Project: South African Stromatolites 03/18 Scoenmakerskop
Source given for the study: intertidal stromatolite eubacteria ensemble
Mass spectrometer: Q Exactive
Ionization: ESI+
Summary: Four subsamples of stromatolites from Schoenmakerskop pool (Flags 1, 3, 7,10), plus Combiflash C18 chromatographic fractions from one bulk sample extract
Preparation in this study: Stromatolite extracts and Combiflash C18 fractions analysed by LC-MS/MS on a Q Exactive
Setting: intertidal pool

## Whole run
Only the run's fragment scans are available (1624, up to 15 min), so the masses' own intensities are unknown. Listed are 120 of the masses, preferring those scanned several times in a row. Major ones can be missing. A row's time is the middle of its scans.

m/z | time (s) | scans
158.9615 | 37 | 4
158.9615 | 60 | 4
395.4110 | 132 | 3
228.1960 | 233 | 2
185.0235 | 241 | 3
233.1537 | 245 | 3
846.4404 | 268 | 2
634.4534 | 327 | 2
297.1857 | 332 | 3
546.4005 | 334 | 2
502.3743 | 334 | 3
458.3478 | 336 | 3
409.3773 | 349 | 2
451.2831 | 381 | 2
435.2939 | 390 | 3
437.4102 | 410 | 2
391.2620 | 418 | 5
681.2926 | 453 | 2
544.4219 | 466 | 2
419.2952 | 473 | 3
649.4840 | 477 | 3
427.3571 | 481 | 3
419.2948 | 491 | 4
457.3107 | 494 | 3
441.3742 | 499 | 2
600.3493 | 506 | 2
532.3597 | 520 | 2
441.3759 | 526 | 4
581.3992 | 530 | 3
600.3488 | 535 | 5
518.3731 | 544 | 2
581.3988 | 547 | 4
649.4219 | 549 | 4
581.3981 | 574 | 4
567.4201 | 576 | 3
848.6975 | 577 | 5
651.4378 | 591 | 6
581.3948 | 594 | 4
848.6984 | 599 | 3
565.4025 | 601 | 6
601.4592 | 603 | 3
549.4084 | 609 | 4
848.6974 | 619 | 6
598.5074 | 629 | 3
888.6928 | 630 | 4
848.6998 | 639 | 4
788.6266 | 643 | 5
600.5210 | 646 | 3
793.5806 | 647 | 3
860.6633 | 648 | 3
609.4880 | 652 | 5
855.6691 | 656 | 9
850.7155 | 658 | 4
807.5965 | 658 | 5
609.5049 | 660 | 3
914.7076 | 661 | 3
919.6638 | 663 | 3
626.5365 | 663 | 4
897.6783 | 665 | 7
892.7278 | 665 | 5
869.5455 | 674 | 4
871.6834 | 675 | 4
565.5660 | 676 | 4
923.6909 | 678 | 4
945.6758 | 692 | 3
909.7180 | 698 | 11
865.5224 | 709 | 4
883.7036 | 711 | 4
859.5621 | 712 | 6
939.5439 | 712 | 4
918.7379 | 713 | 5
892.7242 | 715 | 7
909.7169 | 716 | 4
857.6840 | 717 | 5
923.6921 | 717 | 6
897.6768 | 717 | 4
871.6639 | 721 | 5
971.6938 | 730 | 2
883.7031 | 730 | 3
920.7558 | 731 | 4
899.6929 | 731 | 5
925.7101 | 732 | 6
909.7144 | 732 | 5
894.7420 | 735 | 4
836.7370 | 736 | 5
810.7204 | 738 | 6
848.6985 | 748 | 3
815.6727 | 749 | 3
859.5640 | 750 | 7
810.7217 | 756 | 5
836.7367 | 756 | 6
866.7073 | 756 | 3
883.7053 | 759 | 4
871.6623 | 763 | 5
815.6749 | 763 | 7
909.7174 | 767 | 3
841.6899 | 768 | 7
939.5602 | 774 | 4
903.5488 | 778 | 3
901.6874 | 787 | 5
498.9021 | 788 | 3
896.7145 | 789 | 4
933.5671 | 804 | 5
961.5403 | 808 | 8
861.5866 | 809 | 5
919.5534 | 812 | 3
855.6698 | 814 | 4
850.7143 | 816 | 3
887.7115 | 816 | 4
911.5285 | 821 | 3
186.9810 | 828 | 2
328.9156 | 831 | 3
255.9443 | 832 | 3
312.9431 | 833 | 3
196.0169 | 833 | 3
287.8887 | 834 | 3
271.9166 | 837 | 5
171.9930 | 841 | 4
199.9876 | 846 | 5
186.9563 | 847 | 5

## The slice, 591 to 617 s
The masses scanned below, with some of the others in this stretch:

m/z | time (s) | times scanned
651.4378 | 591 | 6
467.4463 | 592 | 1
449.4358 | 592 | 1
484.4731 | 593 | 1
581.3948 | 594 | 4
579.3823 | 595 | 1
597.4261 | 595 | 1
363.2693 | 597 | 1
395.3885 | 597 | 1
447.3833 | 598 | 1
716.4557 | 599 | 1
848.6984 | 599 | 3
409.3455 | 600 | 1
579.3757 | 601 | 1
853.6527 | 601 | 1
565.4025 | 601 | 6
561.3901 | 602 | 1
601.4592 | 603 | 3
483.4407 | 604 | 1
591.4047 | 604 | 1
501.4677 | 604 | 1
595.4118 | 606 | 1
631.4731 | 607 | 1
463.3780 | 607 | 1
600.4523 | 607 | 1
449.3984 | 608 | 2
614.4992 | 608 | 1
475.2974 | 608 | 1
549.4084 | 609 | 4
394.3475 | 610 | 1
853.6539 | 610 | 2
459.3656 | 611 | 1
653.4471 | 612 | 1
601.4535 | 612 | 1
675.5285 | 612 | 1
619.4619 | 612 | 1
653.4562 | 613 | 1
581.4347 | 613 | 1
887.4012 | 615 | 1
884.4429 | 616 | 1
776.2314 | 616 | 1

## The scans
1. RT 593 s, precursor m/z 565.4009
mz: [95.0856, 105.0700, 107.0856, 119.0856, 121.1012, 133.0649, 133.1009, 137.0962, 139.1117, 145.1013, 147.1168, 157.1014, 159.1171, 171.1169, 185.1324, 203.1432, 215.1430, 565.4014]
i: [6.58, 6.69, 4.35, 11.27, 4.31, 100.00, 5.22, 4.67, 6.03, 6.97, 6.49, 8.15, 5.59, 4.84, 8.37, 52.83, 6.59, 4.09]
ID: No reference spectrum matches. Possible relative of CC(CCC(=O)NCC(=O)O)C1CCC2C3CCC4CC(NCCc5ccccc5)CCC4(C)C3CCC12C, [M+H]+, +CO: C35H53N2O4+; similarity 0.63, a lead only. No confident formula. Fragments with one fitting formula: 159.1171 C12H15+, 157.1014 C12H13+, 147.1168 C11H15+, 145.1013 C11H13+, 139.1117 C9H15O+, 133.1009 C10H13+, 119.0856 C9H11+, 105.0700 C8H9+, 95.0856 C7H11+.

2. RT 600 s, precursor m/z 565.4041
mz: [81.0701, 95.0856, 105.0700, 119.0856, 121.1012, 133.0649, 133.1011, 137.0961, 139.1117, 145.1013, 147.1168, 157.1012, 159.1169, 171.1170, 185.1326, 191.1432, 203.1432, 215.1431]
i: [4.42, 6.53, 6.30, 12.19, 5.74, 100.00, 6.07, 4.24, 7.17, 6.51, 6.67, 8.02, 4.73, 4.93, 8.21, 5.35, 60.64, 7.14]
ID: [M+H]+ of Canthaxanthin (Euglenanone) (C40H52O2); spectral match. CC(C=CC=C(C)C=CC1=C(C)C(=O)CCC1(C)C)=CC=CC=C(C)C=CC=C(C)C=CC1=C(C)C(=O)CCC1(C)C.
Annotated peaks: 215.1431 C15H19O+; 203.1432 C14H19O+; 191.1432 C13H19O+; 185.1326 C14H17+; 171.1170 C13H15+; 159.1169 C12H15+; 157.1012 C12H13+; 147.1168 C11H15+; 145.1013 C11H13+; 139.1117 C9H15O+; 137.0961 C9H13O+; 133.1011 C10H13+; 133.0649 C9H9O+; 121.1012 C9H13+; 119.0856 C9H11+; 105.0700 C8H9+; 95.0856 C7H11+; 81.0701 C6H9+

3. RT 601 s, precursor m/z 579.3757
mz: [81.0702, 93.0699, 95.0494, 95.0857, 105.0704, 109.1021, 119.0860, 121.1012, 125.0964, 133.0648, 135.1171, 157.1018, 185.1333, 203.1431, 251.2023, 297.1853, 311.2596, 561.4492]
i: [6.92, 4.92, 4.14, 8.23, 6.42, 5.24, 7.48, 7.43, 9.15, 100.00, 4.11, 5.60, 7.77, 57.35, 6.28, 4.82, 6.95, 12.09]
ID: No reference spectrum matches. Ranked ion formulas (unconfirmed): C29H55O11+, score 0.22. Fragments with one fitting formula: 157.1018 C12H13+, 125.0964 C8H13O+, 121.1012 C9H13+, 119.0860 C9H11+, 105.0704 C8H9+, 95.0857 C7H11+, 81.0702 C6H9+.

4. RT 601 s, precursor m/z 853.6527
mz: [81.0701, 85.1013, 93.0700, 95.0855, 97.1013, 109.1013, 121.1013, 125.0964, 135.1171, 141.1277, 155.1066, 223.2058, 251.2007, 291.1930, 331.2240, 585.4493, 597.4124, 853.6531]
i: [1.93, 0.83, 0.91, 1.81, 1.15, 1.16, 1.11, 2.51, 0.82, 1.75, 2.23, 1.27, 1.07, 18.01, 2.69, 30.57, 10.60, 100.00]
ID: Tentative composition C51H90NaO8+.
Annotated peaks: 853.6531 C51H90NaO8+ (precursor); 597.4124 C35H58NaO6+; 585.4493 C35H62NaO5+; 331.2240 C19H32NaO3+; 291.1930 C16H28NaO3+; 223.2058 C15H27O+; 155.1066 C9H15O2+; 141.1277 C9H17O+; 125.0964 C8H13O+; 95.0855 C7H11+; 81.0701 C6H9+

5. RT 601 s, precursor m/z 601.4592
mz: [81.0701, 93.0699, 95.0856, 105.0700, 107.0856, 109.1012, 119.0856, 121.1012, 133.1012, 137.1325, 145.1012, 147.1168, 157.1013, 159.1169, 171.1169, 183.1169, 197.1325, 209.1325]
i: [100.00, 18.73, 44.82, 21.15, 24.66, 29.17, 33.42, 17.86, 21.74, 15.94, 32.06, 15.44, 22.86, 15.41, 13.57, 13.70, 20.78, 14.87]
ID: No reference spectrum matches. Ranked ion formulas (unconfirmed): C34H66O6P+, score 0.56; C36H61N2O5+, score 0.20. The first would be C34H65O6P as [M+H]+. Assuming C34H66O6P+: fragment formulas: 209.1325 C16H17+, 197.1325 C15H17+, 183.1169 C14H15+, 171.1169 C13H15+, 159.1169 C12H15+, 157.1013 C12H13+, 147.1168 C11H15+, 145.1012 C11H13+, 137.1325 C10H17+, 133.1012 C10H13+, 121.1012 C9H13+, 119.0856 C9H11+, 109.1012 C8H13+, 107.0856 C8H11+, 105.0700 C8H9+, 95.0856 C7H11+, 93.0699 C7H9+, 81.0701 C6H9+.

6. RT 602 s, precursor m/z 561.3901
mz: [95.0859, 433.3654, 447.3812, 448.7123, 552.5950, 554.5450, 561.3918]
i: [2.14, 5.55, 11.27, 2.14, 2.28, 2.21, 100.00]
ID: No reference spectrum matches. Ranked ion formulas (unconfirmed): C32H53N2O6+, score 0.37. Fragments with one fitting formula: 95.0859 C7H11+.

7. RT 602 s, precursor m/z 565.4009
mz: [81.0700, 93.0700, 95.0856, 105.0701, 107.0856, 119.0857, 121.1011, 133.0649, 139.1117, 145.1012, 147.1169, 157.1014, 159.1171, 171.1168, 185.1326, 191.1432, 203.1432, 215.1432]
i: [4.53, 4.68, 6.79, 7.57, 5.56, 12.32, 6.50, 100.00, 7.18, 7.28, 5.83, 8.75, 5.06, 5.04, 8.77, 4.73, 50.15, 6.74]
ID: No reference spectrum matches. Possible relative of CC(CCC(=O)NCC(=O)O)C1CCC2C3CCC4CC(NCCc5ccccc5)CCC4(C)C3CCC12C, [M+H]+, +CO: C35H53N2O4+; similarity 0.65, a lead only. No confident formula. Fragments with one fitting formula: 171.1168 C13H15+, 159.1171 C12H15+, 157.1014 C12H13+, 147.1169 C11H15+, 145.1012 C11H13+, 139.1117 C9H15O+, 121.1011 C9H13+, 119.0857 C9H11+, 107.0856 C8H11+, 105.0701 C8H9+, 95.0856 C7H11+.

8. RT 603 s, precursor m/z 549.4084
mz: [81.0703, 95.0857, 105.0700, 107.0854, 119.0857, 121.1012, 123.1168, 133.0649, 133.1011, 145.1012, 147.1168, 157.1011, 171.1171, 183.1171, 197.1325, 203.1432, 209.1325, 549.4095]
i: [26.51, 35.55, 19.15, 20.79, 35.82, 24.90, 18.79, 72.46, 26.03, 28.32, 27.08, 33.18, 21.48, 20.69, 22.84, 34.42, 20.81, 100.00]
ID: C40H53O+; most likely C40H52O as [M+H]+. No structure assigned.
Annotated peaks: 549.4095 C40H53O+ (precursor); 209.1325 C16H17+; 203.1432 C14H19O+; 197.1325 C15H17+; 183.1171 C14H15+; 171.1171 C13H15+; 157.1011 C12H13+; 147.1168 C11H15+; 145.1012 C11H13+; 133.1011 C10H13+; 133.0649 C9H9O+; 123.1168 C9H15+; 121.1012 C9H13+; 119.0857 C9H11+; 107.0854 C8H11+; 105.0700 C8H9+; 95.0857 C7H11+; 81.0703 C6H9+

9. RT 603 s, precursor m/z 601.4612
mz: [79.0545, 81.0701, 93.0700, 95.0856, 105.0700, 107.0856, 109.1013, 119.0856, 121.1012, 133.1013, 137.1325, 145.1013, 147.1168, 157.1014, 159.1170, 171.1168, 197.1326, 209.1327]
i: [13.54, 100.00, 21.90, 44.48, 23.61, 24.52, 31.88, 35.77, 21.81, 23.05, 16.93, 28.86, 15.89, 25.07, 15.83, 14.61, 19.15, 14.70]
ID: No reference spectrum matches. Ranked ion formulas (unconfirmed): C41H61O3+, score 0.66; C33H65N2O5S+, score 0.12; C34H66O6P+, score 0.12. The first would be C41H60O3 as [M+H]+. Assuming C41H61O3+: assigned product ions: 209.1327 C16H17+, 197.1326 C15H17+, 171.1168 C13H15+, 159.1170 C12H15+, 157.1014 C12H13+, 147.1168 C11H15+, 145.1013 C11H13+, 137.1325 C10H17+, 133.1013 C10H13+, 121.1012 C9H13+, 119.0856 C9H11+, 109.1013 C8H13+, 107.0856 C8H11+, 105.0700 C8H9+, 95.0856 C7H11+, 93.0700 C7H9+, 81.0701 C6H9+, 79.0545 C6H7+.

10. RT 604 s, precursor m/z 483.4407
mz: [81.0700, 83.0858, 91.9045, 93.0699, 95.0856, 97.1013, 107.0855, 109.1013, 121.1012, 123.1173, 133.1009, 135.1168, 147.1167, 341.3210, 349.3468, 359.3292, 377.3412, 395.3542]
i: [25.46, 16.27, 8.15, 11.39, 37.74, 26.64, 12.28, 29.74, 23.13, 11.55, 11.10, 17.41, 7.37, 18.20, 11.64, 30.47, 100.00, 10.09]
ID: C30H59O4+; most likely C30H58O4 as [M+H]+. No structure assigned. Likely class: Glycerolipids. This scan alone may not settle the call.
Annotated peaks: 349.3468 C24H45O+; 147.1167 C11H15+; 135.1168 C10H15+; 133.1009 C10H13+; 123.1173 C9H15+; 121.1012 C9H13+; 109.1013 C8H13+; 107.0855 C8H11+; 97.1013 C7H13+; 95.0856 C7H11+; 93.0699 C7H9+; 83.0858 C6H11+; 81.0700 C6H9+

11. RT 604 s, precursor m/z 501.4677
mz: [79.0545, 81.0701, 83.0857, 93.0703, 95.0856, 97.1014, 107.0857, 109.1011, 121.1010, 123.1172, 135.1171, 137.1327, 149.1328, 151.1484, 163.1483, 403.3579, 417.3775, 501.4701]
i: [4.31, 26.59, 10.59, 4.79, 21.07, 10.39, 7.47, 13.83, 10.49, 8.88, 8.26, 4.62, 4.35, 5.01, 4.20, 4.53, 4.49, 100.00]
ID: Tentative composition C34H61O2+.
Annotated peaks: 501.4701 C34H61O2+ (precursor); 403.3579 C27H47O2+ (loss of C7H14); 163.1483 C12H19+; 151.1484 C11H19+; 149.1328 C11H17+; 137.1327 C10H17+; 135.1171 C10H15+; 123.1172 C9H15+; 121.1010 C9H13+; 109.1011 C8H13+; 107.0857 C8H11+; 97.1014 C7H13+; 95.0856 C7H11+; 93.0703 C7H9+; 83.0857 C6H11+; 81.0701 C6H9+; 79.0545 C6H7+

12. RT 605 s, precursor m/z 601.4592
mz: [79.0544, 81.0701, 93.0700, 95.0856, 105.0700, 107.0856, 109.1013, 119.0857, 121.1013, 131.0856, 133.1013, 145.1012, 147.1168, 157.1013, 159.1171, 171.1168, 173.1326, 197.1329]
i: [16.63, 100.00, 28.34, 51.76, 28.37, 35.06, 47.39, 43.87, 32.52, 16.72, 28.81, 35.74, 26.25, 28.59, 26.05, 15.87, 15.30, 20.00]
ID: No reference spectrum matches. Ranked ion formulas (unconfirmed): C34H66O6P+, score 0.53; C36H61N2O5+, score 0.25. The first would be C34H65O6P as [M+H]+. Assuming C34H66O6P+: fragment formulas: 197.1329 C15H17+, 173.1326 C13H17+, 171.1168 C13H15+, 159.1171 C12H15+, 157.1013 C12H13+, 147.1168 C11H15+, 145.1012 C11H13+, 133.1013 C10H13+, 131.0856 C10H11+, 121.1013 C9H13+, 119.0857 C9H11+, 109.1013 C8H13+, 107.0856 C8H11+, 105.0700 C8H9+, 95.0856 C7H11+, 93.0700 C7H9+, 81.0701 C6H9+, 79.0544 C6H7+.

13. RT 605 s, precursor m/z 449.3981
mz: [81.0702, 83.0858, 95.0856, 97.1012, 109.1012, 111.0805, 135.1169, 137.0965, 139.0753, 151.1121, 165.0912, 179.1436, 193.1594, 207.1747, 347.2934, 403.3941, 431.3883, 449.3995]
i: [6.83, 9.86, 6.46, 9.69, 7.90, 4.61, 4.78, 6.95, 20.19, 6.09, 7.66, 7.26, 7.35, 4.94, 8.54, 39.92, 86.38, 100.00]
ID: Composition C29H53O3+; not identified further.
Annotated peaks: 449.3995 C29H53O3+ (precursor); 431.3883 C29H51O2+ (loss of H2O); 403.3941 C28H51O+ (loss of CH2O2); 207.1747 C14H23O+; 193.1594 C13H21O+; 179.1436 C12H19O+; 165.0912 C10H13O2+; 151.1121 C10H15O+; 139.0753 C8H11O2+; 137.0965 C9H13O+; 135.1169 C10H15+; 111.0805 C7H11O+; 109.1012 C8H13+; 97.1012 C7H13+; 95.0856 C7H11+; 83.0858 C6H11+; 81.0702 C6H9+

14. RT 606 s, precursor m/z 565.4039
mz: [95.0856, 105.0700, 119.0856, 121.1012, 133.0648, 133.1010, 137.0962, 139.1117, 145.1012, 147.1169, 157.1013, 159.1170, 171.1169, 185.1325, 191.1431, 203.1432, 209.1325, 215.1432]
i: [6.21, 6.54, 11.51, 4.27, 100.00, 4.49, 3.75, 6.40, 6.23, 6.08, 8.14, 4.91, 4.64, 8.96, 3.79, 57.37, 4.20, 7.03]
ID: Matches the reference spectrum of Canthaxanthin (Euglenanone). Formula C40H52O2, ion [M+H]+, structure C(=CC(C)=CC=CC(C)=CC=CC=C(C)C=CC=C(C)C=CC1=C(C)C(=O)CCC1(C)C)C1=C(C)C(=O)CCC1(C)C.
Annotated peaks: 215.1432 C15H19O+; 209.1325 C16H17+; 203.1432 C14H19O+; 191.1431 C13H19O+; 185.1325 C14H17+; 171.1169 C13H15+; 159.1170 C12H15+; 157.1013 C12H13+; 147.1169 C11H15+; 145.1012 C11H13+; 139.1117 C9H15O+; 137.0962 C9H13O+; 133.1010 C10H13+; 133.0648 C9H9O+; 121.1012 C9H13+; 119.0856 C9H11+; 105.0700 C8H9+; 95.0856 C7H11+

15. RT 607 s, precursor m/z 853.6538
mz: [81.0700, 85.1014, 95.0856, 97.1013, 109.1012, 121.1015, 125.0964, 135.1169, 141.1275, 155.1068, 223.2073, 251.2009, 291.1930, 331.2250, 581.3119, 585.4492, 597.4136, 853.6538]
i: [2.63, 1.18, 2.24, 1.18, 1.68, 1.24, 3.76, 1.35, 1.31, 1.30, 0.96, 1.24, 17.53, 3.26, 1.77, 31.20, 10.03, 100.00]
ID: Tentative composition C51H90NaO8+.
Annotated peaks: 853.6538 C51H90NaO8+ (precursor); 597.4136 C35H58NaO6+; 585.4492 C35H62NaO5+; 331.2250 C19H32NaO3+; 291.1930 C16H28NaO3+; 155.1068 C9H15O2+; 141.1275 C9H17O+; 135.1169 C10H15+; 125.0964 C8H13O+; 109.1012 C8H13+; 95.0856 C7H11+; 81.0700 C6H9+

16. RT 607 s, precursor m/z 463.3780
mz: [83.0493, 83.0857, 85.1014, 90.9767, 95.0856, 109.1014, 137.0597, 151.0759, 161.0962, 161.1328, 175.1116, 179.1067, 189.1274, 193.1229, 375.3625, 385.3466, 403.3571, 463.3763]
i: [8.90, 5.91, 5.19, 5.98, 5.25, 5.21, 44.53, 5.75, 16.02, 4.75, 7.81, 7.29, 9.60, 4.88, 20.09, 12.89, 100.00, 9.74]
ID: Tentative composition C29H51O4+.
Annotated peaks: 463.3763 C29H51O4+ (precursor); 403.3571 C27H47O2+ (loss of C2H4O2); 385.3466 C27H45O+ (loss of C2H6O3); 375.3625 C26H47O+ (loss of C3H4O3); 193.1229 C12H17O2+; 189.1274 C13H17O+; 179.1067 C11H15O2+; 175.1116 C12H15O+; 161.1328 C12H17+; 161.0962 C11H13O+; 151.0759 C9H11O2+; 137.0597 C8H9O2+; 109.1014 C8H13+; 95.0856 C7H11+; 85.1014 C6H13+; 83.0857 C6H11+; 83.0493 C5H7O+

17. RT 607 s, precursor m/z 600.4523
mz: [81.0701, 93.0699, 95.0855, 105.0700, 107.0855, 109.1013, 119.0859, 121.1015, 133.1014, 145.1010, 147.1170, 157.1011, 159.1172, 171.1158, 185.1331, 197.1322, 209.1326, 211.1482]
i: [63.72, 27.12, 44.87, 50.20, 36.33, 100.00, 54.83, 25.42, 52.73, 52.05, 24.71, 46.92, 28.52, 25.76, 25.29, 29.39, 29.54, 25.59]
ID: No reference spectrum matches. Ranked ion formulas (unconfirmed): C30H68NO6P2+, score 0.10. Fragments with one fitting formula: 159.1172 C12H15+, 157.1011 C12H13+, 147.1170 C11H15+, 145.1010 C11H13+, 133.1014 C10H13+, 121.1015 C9H13+, 119.0859 C9H11+, 109.1013 C8H13+, 107.0855 C8H11+, 105.0700 C8H9+, 95.0855 C7H11+, 93.0699 C7H9+, 81.0701 C6H9+.

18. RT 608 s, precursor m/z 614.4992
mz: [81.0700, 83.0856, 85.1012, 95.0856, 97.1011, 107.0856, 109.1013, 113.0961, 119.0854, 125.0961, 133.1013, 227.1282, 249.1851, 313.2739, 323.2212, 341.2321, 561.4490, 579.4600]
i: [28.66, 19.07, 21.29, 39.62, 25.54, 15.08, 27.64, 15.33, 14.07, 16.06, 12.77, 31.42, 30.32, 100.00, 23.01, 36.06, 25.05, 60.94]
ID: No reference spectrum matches. No confident formula. Fragments with one fitting formula: 133.1013 C10H13+, 125.0961 C8H13O+, 119.0854 C9H11+, 113.0961 C7H13O+, 109.1013 C8H13+, 107.0856 C8H11+, 97.1011 C7H13+, 95.0856 C7H11+, 85.1012 C6H13+, 83.0856 C6H11+, 81.0700 C6H9+.

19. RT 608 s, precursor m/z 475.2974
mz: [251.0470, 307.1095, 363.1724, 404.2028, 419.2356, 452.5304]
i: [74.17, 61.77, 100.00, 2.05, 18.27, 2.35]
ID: C28H44O4P+; most likely C28H43O4P as [M+H]+. No structure assigned.
Annotated peaks: 419.2356 C24H36O4P+ (loss of C4H8); 363.1724 C20H28O4P+; 307.1095 C16H20O4P+; 251.0470 C12H12O4P+
Chance of each structure for C28H43O4P [M+H]+: bis(2,4-ditert-butylphenyl) hydrogen phosphate, CC(C)(C)c1ccc(OP(=O)(O)Oc2ccc(C(C)(C)C)cc2C(C)(C)C)c(C(C)(C)C)c1: 39%; none of these: 61%

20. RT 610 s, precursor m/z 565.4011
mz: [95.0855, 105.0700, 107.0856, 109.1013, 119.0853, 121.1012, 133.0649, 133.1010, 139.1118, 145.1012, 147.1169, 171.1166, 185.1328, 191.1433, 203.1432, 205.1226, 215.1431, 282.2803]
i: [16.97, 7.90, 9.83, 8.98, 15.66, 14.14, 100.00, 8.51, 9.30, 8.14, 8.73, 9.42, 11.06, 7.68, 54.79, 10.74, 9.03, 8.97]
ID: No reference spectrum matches. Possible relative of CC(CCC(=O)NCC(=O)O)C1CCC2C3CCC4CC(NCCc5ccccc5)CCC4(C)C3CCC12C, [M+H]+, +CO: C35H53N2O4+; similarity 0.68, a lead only. Ranked ion formulas (unconfirmed): C35H53N2O4+, score 0.60. Assuming C35H53N2O4+: fragment formulas: 282.2803 C18H36NO+, 215.1431 C15H19O+, 205.1226 C13H17O2+, 203.1432 C14H19O+, 191.1433 C13H19O+, 185.1328 C14H17+, 171.1166 C13H15+, 147.1169 C11H15+, 145.1012 C11H13+, 139.1118 C9H15O+, 133.1010 C10H13+, 133.0649 C9H9O+, 121.1012 C9H13+, 119.0853 C9H11+, 109.1013 C8H13+, 107.0856 C8H11+, 105.0700 C8H9+, 95.0855 C7H11+.

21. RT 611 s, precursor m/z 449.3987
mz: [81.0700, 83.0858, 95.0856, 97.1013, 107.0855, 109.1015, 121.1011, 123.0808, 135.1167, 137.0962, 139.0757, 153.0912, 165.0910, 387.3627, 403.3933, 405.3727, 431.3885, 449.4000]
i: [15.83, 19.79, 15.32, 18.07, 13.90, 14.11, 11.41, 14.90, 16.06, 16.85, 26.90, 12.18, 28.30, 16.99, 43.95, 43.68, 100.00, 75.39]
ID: Composition C29H53O3+; not identified further.
Annotated peaks: 449.4000 C29H53O3+ (precursor); 431.3885 C29H51O2+ (loss of H2O); 405.3727 C27H49O2+ (loss of C2H4O); 403.3933 C28H51O+ (loss of CH2O2); 387.3627 C27H47O+ (loss of C2H6O2); 165.0910 C10H13O2+; 153.0912 C9H13O2+; 139.0757 C8H11O2+; 137.0962 C9H13O+; 135.1167 C10H15+; 123.0808 C8H11O+; 121.1011 C9H13+; 109.1015 C8H13+; 107.0855 C8H11+; 97.1013 C7H13+; 95.0856 C7H11+; 83.0858 C6H11+; 81.0700 C6H9+

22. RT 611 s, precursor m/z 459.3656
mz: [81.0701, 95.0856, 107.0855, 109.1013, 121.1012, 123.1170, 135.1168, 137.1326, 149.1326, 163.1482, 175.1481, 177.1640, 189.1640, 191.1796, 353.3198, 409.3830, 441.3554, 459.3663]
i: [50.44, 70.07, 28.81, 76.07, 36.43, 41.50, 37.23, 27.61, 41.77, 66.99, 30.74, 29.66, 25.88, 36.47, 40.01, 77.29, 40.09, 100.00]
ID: Precursor ion composition C30H51OS+; no structure assigned.
Annotated peaks: 459.3663 C30H51OS+ (precursor); 441.3554 C30H49S+ (loss of H2O); 409.3830 C30H49+ (loss of H2OS); 353.3198 C26H41+; 191.1796 C14H23+; 189.1640 C14H21+; 177.1640 C13H21+; 175.1481 C13H19+; 163.1482 C12H19+; 149.1326 C11H17+; 137.1326 C10H17+; 135.1168 C10H15+; 123.1170 C9H15+; 121.1012 C9H13+; 109.1013 C8H13+; 107.0855 C8H11+; 95.0856 C7H11+; 81.0701 C6H9+

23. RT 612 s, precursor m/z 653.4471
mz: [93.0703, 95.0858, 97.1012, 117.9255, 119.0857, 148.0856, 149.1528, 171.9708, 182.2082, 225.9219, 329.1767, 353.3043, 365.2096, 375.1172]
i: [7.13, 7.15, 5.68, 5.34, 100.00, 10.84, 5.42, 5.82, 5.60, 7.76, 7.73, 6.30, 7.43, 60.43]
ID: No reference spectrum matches. No confident formula. Fragments with one fitting formula: 119.0857 C9H11+, 97.1012 C7H13+, 95.0858 C7H11+, 93.0703 C7H9+.

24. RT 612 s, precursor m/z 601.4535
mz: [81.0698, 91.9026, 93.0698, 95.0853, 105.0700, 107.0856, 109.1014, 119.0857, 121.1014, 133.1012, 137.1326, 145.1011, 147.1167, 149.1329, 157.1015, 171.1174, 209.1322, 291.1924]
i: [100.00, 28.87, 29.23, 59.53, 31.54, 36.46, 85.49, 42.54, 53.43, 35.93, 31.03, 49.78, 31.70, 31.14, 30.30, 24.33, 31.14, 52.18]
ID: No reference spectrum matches. Ranked ion formulas (unconfirmed): C31H61N4O7+, score 0.09. Fragments with one fitting formula: 171.1174 C13H15+, 157.1015 C12H13+, 149.1329 C11H17+, 147.1167 C11H15+, 145.1011 C11H13+, 137.1326 C10H17+, 133.1012 C10H13+, 121.1014 C9H13+, 119.0857 C9H11+, 109.1014 C8H13+, 107.0856 C8H11+, 105.0700 C8H9+, 95.0853 C7H11+, 93.0698 C7H9+, 81.0698 C6H9+.

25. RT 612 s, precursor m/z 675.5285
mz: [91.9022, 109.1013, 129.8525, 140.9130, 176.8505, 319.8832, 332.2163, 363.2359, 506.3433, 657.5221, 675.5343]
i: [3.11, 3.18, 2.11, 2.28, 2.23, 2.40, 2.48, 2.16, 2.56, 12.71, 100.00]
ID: Likely inorganic or metal-containing ion.

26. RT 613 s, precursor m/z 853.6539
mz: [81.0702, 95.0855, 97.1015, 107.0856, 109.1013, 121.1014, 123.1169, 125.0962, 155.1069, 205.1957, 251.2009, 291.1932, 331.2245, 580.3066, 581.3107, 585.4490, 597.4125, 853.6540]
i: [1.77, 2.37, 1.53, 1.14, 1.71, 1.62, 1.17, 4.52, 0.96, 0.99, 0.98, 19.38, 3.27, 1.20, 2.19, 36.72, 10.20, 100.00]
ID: Tentative composition C51H90NaO8+.
Annotated peaks: 853.6540 C51H90NaO8+ (precursor); 597.4125 C35H58NaO6+; 585.4490 C35H62NaO5+; 331.2245 C19H32NaO3+; 291.1932 C16H28NaO3+; 125.0962 C8H13O+; 121.1014 C9H13+; 109.1013 C8H13+; 97.1015 C7H13+; 95.0855 C7H11+; 81.0702 C6H9+

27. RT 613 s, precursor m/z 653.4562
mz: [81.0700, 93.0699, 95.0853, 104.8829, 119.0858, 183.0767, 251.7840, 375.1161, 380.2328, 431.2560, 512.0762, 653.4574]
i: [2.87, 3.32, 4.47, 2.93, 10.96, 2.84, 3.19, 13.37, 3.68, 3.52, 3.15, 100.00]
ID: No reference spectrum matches. No confident formula. Fragments with one fitting formula: 119.0858 C9H11+, 95.0853 C7H11+, 93.0699 C7H9+, 81.0700 C6H9+.

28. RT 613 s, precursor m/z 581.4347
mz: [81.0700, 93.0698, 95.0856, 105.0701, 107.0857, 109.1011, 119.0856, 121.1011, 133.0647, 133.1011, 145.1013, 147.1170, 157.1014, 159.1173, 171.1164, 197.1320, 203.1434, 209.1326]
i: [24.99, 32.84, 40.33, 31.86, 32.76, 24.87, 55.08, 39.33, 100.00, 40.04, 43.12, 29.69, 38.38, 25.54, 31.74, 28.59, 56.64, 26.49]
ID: Tentatively COC(C)(C)CC=CC(C)=CC=CC(C)=CC=CC(C)=CC=CC=C(C)C=CC=C(C)C=CC1=C(C)C(=O)CCC1(C)C or a related isomer (C41H56O2, [M+H]+). Likely class: Prenol lipids.
Annotated peaks: 209.1326 C16H17+; 203.1434 C14H19O+; 197.1320 C15H17+; 171.1164 C13H15+; 159.1173 C12H15+; 157.1014 C12H13+; 147.1170 C11H15+; 145.1013 C11H13+; 133.1011 C10H13+; 133.0647 C9H9O+; 121.1011 C9H13+; 119.0856 C9H11+; 109.1011 C8H13+; 107.0857 C8H11+; 105.0701 C8H9+; 95.0856 C7H11+; 93.0698 C7H9+; 81.0700 C6H9+
Chance of each structure for C41H56O2 [M+H]+: COC(C)(C)CC=CC(C)=CC=CC(C)=CC=CC(C)=CC=CC=C(C)C=CC=C(C)C=CC1=C(C)C(=O)CCC1(C)C: 35%; none of these: 65%

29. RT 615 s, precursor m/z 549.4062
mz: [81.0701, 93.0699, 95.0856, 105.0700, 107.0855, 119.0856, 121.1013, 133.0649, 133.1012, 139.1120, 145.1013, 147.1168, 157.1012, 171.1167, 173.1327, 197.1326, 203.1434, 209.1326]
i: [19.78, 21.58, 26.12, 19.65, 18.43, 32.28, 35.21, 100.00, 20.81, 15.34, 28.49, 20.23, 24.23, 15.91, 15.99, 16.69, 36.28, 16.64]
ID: Level 4: C38H54O | [M+Na]+.
Annotated peaks: 209.1326 C16H17+; 203.1434 C14H19O+; 197.1326 C15H17+; 173.1327 C13H17+; 171.1167 C13H15+; 157.1012 C12H13+; 147.1168 C11H15+; 145.1013 C11H13+; 139.1120 C9H15O+; 133.1012 C10H13+; 133.0649 C9H9O+; 121.1013 C9H13+; 119.0856 C9H11+; 107.0855 C8H11+; 105.0700 C8H9+; 95.0856 C7H11+; 93.0699 C7H9+; 81.0701 C6H9+

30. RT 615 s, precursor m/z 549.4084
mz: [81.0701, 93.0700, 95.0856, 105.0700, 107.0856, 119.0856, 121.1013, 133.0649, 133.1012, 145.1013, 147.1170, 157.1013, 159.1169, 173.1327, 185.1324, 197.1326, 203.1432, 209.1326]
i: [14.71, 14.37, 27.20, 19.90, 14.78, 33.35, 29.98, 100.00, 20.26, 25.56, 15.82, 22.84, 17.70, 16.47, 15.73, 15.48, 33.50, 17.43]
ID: Tentative composition C40H53O+.
Annotated peaks: 209.1326 C16H17+; 203.1432 C14H19O+; 197.1326 C15H17+; 185.1324 C14H17+; 173.1327 C13H17+; 159.1169 C12H15+; 157.1013 C12H13+; 147.1170 C11H15+; 145.1013 C11H13+; 133.1012 C10H13+; 133.0649 C9H9O+; 121.1013 C9H13+; 119.0856 C9H11+; 107.0856 C8H11+; 105.0700 C8H9+; 95.0856 C7H11+; 93.0700 C7H9+; 81.0701 C6H9+

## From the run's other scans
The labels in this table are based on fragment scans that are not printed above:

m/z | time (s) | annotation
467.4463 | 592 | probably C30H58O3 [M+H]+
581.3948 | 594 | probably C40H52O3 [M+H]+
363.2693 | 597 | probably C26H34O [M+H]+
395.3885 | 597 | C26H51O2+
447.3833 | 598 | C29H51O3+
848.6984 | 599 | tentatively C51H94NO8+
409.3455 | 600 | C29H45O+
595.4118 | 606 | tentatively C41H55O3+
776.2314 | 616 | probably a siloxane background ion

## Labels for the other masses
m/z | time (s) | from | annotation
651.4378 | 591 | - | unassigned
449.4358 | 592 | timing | probably [M+H-H2O]+ of the molecule that gives 467.4463 (C30H58O3)
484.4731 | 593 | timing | probably [M+NH4]+ of the molecule that gives 467.4463 (C30H58O3)
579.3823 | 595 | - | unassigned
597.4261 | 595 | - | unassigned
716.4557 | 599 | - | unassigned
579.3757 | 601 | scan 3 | unassigned
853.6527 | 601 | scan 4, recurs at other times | tentatively C51H90NaO8+ (perhaps background, or a peak's tail)
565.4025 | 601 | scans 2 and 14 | putatively Canthaxanthin (Euglenanone), C40H52O2 [M+H]+
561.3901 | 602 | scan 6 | unassigned
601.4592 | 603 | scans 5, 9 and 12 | unassigned
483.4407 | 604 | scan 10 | probably C30H58O4 [M+H]+
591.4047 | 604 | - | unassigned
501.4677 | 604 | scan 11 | tentatively C34H61O2+
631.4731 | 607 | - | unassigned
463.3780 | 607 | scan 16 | tentatively C29H51O4+
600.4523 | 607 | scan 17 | unassigned
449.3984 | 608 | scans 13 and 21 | C29H53O3+
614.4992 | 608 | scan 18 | unassigned
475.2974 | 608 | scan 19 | probably C28H43O4P [M+H]+
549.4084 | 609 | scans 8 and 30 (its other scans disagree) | probably C40H52O [M+H]+
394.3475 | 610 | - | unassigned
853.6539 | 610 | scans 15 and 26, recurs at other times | tentatively C51H90NaO8+ (perhaps background, or a peak's tail)
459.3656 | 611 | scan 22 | C30H51OS+
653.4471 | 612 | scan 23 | unassigned
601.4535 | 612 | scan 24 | unassigned
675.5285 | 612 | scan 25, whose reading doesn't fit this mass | unassigned
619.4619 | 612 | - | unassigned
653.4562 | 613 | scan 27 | unassigned
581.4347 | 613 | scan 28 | tentatively COC(C)(C)CC=CC(C)=CC=CC(C)=CC=CC(C)=CC=CC=C(C)C=CC=C(C)C=CC1=C(C)C(=O)CCC1(C)C or an isomer, C41H56O2 [M+H]+
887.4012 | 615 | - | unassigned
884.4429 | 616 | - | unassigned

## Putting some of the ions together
- At 592 s, 3 masses probably come from one molecule, C30H58O3: 467.4463 [M+H]+, 484.4731 [M+NH4]+ and 449.4358 [M+H-H2O]+.